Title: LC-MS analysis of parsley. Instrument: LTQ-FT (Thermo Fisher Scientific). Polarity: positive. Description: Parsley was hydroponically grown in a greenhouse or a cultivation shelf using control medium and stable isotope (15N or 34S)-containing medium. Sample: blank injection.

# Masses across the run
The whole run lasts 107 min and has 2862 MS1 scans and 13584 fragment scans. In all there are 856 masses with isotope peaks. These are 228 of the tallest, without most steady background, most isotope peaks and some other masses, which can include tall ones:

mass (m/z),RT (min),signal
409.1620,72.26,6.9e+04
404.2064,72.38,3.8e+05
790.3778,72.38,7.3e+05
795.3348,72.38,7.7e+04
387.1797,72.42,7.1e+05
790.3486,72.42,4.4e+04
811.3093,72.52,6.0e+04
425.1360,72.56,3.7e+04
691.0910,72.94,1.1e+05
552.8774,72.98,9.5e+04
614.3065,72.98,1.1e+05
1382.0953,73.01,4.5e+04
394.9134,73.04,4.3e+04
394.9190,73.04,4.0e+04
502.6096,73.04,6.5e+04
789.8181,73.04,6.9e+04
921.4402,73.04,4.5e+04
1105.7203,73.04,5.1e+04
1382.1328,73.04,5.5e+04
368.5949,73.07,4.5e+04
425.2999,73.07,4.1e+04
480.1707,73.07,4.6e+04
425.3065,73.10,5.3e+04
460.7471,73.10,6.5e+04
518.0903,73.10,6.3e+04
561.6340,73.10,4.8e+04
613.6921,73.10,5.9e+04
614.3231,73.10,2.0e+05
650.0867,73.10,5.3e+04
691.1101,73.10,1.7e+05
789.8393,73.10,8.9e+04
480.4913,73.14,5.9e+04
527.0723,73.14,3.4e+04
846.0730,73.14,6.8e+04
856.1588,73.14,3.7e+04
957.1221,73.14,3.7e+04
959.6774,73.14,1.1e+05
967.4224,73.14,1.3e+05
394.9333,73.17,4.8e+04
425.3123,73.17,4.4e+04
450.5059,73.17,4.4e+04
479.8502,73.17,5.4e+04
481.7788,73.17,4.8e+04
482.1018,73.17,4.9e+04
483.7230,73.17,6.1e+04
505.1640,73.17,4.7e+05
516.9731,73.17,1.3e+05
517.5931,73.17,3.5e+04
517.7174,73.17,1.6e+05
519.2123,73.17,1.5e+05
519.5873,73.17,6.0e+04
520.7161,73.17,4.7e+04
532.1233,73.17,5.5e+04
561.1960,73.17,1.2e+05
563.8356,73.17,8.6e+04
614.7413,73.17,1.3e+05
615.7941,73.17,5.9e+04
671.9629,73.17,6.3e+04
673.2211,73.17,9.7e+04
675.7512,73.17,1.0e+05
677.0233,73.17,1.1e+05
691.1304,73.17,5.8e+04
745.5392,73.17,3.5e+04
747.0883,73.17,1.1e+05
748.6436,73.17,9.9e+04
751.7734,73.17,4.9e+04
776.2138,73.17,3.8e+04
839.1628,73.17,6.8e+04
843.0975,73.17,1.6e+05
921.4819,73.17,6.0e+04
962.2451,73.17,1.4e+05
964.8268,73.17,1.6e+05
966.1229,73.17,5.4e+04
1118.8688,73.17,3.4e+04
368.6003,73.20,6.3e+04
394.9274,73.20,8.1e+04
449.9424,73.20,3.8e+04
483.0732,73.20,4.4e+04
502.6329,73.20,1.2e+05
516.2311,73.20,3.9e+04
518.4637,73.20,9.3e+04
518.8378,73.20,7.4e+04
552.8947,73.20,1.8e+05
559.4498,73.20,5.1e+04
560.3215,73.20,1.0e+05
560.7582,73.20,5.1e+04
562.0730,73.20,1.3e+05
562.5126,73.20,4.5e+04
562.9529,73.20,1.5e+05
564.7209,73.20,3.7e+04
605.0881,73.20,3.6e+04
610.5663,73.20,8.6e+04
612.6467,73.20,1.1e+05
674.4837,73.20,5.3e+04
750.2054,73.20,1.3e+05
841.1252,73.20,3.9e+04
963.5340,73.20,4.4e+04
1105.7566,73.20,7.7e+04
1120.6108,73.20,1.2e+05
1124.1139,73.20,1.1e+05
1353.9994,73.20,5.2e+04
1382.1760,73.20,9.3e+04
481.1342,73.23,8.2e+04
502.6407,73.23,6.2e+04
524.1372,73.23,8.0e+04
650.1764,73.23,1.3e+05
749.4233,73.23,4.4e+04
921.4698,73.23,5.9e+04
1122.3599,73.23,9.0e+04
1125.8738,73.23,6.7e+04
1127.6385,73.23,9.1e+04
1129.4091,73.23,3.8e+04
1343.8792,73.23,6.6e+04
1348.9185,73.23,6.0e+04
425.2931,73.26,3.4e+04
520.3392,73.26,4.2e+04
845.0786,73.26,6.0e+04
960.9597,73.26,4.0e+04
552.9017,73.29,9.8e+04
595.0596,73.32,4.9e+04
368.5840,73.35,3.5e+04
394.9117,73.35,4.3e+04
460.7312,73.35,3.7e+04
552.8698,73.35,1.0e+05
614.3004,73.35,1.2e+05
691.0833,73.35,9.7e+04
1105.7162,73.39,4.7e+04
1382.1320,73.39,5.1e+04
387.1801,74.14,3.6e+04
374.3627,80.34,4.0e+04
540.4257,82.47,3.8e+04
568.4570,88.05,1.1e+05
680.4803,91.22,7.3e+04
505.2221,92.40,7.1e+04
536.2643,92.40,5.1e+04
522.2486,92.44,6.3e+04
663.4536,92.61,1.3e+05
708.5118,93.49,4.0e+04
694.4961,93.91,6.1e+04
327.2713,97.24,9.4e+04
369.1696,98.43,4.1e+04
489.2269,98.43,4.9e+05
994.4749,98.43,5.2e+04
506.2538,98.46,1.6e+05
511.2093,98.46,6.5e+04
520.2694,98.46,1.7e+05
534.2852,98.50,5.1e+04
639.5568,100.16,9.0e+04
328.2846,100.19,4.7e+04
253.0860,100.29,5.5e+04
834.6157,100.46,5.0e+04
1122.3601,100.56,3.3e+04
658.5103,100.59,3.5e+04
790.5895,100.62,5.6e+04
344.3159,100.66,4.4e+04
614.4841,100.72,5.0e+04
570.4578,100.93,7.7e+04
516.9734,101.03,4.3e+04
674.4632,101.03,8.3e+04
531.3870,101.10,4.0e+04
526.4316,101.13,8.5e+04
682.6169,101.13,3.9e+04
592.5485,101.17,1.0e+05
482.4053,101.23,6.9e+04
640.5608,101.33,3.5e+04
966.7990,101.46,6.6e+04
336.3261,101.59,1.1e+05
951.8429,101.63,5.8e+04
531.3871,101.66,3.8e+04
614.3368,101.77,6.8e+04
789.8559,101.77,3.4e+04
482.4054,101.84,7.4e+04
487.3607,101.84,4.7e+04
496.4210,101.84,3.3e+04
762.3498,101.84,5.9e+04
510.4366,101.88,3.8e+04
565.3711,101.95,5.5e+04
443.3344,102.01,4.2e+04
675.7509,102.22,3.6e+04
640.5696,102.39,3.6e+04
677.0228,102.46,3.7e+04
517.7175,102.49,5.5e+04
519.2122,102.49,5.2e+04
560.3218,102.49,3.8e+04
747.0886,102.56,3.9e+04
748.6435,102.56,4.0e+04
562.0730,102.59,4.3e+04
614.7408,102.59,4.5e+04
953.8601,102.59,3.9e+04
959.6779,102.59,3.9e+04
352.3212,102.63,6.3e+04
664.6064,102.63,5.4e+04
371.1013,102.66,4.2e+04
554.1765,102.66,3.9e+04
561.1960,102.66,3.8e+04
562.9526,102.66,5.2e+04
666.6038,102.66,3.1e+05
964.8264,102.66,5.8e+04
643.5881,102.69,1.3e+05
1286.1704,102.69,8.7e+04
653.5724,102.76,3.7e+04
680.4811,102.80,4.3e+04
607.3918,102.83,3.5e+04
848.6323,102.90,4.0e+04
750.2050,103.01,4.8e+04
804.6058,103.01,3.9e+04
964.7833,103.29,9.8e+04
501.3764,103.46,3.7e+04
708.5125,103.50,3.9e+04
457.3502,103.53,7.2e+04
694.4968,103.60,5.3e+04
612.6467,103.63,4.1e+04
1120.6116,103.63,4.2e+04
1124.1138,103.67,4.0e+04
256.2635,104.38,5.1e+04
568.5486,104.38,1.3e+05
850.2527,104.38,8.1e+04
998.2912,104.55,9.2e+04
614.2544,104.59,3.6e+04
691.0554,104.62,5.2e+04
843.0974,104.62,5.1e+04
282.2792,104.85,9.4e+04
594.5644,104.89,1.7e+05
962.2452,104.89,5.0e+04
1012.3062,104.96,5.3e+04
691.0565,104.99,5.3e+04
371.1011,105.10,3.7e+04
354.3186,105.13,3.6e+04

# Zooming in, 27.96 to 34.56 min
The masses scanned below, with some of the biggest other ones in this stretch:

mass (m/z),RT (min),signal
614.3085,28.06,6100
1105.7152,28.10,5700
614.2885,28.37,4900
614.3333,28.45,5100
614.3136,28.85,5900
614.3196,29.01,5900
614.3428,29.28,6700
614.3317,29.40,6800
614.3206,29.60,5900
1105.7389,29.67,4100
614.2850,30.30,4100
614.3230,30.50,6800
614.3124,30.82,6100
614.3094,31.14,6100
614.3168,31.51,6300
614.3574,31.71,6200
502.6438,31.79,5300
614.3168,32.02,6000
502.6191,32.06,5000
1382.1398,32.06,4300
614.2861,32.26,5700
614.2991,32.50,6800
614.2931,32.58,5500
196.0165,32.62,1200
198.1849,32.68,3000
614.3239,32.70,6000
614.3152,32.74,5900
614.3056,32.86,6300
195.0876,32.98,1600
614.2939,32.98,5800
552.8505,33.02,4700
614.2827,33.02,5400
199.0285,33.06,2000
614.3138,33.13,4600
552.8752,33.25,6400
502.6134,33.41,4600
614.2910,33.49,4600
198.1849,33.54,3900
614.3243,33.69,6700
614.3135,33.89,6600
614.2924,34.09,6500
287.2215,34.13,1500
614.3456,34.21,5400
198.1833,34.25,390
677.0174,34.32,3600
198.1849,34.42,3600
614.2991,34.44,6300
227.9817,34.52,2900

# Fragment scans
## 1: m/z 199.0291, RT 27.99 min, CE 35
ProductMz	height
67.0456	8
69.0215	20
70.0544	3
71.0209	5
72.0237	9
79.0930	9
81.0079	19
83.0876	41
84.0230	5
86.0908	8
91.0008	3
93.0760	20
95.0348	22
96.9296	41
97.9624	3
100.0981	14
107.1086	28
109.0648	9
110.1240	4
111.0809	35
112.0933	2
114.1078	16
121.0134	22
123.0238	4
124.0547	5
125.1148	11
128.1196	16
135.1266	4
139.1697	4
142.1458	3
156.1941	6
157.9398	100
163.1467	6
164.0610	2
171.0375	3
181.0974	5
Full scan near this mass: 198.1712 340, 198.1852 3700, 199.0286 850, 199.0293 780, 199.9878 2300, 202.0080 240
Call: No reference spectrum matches. No formula scored well. Low-mass fragments fit 95.0348 C3H3N4+.

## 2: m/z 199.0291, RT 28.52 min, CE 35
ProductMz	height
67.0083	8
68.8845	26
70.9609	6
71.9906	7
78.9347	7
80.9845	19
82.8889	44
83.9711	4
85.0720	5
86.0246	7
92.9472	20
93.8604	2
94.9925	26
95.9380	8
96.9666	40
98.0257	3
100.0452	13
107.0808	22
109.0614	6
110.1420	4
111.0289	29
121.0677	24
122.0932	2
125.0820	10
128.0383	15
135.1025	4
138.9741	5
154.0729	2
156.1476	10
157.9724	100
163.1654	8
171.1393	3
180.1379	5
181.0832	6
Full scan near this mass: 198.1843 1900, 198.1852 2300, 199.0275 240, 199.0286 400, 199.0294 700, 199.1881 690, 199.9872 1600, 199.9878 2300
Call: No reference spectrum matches. No formula scored well. The spectrum may be mixed.

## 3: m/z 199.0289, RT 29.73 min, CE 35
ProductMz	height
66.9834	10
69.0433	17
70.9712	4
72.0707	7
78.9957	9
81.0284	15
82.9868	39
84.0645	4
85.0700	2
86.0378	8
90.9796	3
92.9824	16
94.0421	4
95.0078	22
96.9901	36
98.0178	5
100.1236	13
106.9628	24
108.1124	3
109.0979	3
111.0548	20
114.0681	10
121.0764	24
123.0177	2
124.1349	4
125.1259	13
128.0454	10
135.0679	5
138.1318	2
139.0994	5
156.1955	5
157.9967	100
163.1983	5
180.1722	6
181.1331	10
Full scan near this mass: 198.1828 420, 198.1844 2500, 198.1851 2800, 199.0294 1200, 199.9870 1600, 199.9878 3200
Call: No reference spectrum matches. No formula scored well. Low-mass fragments fit 111.0548 C5H7N2O+.

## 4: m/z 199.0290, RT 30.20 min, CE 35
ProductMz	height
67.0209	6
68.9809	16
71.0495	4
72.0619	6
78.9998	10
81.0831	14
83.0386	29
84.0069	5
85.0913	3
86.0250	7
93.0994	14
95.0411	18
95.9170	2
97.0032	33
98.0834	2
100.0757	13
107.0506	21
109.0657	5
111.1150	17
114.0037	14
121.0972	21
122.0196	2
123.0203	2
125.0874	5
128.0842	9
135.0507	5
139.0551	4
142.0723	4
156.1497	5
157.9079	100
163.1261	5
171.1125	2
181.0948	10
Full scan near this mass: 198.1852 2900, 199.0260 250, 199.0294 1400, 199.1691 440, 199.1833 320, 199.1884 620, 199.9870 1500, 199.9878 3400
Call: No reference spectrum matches. No formula scored well. The spectrum may be mixed.

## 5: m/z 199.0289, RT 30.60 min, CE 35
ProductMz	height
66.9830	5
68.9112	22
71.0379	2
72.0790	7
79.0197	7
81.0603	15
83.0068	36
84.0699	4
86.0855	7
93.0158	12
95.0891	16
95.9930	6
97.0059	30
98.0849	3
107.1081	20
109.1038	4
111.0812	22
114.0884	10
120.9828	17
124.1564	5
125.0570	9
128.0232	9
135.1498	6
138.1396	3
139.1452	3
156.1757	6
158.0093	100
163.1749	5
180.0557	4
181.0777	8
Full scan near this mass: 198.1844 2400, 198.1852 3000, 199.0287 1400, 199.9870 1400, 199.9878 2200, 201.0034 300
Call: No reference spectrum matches. No formula scored well. Precursor loses C6H6 to 120.9828.

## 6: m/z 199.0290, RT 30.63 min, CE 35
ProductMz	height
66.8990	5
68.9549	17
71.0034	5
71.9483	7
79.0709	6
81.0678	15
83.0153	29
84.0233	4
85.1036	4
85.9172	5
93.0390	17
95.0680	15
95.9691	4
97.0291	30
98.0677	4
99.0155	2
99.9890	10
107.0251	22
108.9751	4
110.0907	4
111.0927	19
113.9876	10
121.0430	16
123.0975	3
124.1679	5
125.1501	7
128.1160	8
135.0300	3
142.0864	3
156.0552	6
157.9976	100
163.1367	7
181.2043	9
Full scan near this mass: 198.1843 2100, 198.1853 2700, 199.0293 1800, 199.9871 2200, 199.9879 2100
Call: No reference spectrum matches. No formula scored well. Low-mass fragments fit 97.0291 C5H5O2+.

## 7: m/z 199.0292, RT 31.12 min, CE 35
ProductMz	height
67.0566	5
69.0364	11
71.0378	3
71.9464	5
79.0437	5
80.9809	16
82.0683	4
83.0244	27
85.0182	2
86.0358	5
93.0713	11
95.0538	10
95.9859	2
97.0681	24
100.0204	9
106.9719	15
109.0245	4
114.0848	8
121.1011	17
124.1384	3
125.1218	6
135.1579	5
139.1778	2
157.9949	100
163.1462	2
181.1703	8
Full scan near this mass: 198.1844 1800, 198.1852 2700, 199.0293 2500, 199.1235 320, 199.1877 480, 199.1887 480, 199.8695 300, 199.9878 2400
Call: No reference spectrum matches. No formula scored well. Low-mass fragments fit 83.0244 C3H3N2O+.

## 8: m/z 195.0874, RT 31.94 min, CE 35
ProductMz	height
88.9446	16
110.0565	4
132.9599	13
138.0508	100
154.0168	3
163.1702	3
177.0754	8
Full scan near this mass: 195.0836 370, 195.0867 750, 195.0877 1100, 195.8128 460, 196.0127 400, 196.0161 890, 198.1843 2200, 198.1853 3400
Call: Tentative composition C8H11N4O2+. Much of the strong signal is not assigned to this ion. The spectrum may be mixed.

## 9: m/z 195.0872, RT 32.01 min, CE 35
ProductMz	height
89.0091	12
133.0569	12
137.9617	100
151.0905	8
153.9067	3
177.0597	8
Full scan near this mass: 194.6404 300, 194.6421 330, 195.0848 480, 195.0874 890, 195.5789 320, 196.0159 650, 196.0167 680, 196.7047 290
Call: Tentative composition C8H11N4O2+. A better scan would help confirm this. Much of the strong signal is not assigned to this ion. The spectrum may be mixed.

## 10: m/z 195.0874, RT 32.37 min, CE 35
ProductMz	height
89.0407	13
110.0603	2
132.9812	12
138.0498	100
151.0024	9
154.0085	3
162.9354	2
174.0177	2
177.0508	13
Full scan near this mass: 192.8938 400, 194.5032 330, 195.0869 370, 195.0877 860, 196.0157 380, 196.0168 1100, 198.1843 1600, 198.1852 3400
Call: Tentative composition C8H11N4O2+. Much of the strong signal is not assigned to this ion.

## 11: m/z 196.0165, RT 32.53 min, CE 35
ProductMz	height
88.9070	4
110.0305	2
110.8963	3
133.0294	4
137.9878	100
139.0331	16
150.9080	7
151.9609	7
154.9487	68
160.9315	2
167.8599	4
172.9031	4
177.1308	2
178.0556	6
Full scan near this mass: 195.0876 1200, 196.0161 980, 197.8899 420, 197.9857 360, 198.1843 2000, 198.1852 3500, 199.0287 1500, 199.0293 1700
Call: Reads as inorganic or metal-containing ion.

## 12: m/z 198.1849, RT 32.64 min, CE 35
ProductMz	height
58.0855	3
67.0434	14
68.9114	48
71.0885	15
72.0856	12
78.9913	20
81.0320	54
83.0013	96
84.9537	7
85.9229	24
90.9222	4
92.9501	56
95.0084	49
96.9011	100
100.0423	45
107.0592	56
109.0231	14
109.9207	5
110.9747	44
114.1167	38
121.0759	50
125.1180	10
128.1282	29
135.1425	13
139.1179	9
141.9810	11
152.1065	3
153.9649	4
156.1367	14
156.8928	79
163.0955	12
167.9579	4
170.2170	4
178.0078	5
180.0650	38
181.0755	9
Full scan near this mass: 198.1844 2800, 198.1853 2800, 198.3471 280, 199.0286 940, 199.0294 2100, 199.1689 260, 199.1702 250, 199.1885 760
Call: Tentative composition C12H24NO+. Much of the strong signal is not assigned to this ion. The spectrum may be mixed.

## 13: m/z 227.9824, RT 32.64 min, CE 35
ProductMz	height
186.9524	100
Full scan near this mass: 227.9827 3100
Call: Reads as inorganic or metal-containing ion.

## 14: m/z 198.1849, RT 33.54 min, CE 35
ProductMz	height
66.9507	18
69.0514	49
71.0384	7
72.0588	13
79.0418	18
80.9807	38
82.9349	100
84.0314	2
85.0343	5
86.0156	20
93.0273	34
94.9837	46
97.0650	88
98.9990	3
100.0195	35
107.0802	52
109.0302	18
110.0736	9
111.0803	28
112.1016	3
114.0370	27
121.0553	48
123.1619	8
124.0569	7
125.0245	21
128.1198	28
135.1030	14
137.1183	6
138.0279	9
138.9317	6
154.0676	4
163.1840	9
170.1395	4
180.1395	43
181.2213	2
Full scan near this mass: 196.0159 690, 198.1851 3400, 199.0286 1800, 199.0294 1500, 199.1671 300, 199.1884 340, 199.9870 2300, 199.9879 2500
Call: Tentative composition C12H24NO+. Much of the strong signal is not assigned to this ion.

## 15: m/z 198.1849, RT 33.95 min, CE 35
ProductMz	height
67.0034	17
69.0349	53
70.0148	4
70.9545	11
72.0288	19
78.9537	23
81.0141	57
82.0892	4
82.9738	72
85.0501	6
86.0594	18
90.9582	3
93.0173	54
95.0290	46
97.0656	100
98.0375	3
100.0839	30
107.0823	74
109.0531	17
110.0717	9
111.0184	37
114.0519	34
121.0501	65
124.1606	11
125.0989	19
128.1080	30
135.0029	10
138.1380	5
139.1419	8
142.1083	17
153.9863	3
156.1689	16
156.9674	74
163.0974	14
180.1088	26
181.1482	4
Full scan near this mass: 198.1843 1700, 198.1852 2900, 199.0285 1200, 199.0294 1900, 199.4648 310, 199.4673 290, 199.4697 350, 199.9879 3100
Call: Tentative composition C12H24NO+. Much of the strong signal is not assigned to this ion.

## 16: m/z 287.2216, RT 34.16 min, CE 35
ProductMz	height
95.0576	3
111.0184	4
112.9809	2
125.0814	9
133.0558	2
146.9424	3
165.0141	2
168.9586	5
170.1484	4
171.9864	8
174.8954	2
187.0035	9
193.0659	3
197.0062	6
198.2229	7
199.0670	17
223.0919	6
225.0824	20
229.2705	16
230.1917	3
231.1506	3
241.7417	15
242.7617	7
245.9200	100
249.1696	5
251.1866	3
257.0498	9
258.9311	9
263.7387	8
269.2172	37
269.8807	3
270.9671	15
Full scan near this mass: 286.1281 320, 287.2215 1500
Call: Tentative composition C16H31O4+. Much of the strong signal is not assigned to this ion.

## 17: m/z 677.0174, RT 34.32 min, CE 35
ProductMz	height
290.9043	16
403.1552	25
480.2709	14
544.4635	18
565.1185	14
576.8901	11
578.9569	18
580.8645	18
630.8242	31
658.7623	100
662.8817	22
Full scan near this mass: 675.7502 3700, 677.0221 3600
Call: Reads as inorganic or metal-containing ion.

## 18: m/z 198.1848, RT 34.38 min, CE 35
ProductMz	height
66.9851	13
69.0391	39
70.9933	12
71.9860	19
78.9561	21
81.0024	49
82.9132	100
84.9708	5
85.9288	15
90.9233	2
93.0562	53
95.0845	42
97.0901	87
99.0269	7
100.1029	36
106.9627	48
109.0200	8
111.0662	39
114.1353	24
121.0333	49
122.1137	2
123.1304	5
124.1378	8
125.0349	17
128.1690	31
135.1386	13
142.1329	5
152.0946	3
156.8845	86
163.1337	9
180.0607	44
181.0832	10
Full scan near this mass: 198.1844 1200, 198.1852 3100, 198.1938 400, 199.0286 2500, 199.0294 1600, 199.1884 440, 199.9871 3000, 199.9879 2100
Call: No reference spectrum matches. No formula scored well.

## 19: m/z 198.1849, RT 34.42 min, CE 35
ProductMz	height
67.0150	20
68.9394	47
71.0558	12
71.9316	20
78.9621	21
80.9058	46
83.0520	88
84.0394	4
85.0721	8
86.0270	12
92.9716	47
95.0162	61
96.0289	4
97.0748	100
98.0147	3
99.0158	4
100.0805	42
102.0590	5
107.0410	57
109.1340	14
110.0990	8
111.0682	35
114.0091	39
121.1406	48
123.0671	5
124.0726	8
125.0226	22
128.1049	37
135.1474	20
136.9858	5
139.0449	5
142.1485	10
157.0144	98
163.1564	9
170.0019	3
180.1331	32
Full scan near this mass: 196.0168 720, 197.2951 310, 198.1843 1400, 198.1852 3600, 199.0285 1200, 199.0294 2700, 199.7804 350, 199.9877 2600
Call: Tentative composition C12H24NO+. Much of the strong signal is not assigned to this ion.

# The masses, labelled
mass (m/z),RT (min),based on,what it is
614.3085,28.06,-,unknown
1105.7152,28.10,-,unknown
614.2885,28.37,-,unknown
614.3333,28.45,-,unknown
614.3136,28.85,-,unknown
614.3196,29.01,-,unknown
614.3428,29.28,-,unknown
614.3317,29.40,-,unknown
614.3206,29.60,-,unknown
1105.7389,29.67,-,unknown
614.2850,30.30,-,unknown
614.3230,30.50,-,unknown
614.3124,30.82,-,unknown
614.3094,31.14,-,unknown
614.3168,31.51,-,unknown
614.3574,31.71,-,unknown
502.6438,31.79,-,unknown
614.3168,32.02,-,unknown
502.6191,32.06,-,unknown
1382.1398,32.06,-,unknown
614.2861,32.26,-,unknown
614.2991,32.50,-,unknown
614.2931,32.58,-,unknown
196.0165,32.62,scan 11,probably an inorganic or metal-containing ion
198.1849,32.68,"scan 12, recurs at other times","tentatively C12H24NO+ (the spectrum may be mixed) (perhaps background, or a peak's tail)"
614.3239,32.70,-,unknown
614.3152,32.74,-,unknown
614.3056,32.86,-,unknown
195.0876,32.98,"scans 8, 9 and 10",tentatively C8H11N4O2+ (the spectrum may be mixed)
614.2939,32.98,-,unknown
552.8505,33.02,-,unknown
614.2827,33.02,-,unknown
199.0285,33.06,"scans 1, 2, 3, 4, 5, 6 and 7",unknown
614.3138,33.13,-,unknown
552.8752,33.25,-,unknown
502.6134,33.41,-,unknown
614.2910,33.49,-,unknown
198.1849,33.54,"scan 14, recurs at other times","tentatively C12H24NO+ (the spectrum may be mixed) (perhaps background, or a peak's tail)"
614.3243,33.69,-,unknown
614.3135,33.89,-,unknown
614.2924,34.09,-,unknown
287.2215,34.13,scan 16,tentatively C16H31O4+ (the spectrum may be mixed)
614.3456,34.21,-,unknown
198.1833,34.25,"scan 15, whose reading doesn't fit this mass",unknown
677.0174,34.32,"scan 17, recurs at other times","probably an inorganic or metal-containing ion (perhaps background, or a peak's tail)"
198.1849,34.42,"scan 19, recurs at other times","tentatively C12H24NO+ (the spectrum may be mixed) (perhaps background, or a peak's tail)"
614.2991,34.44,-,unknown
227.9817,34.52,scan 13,probably an inorganic or metal-containing ion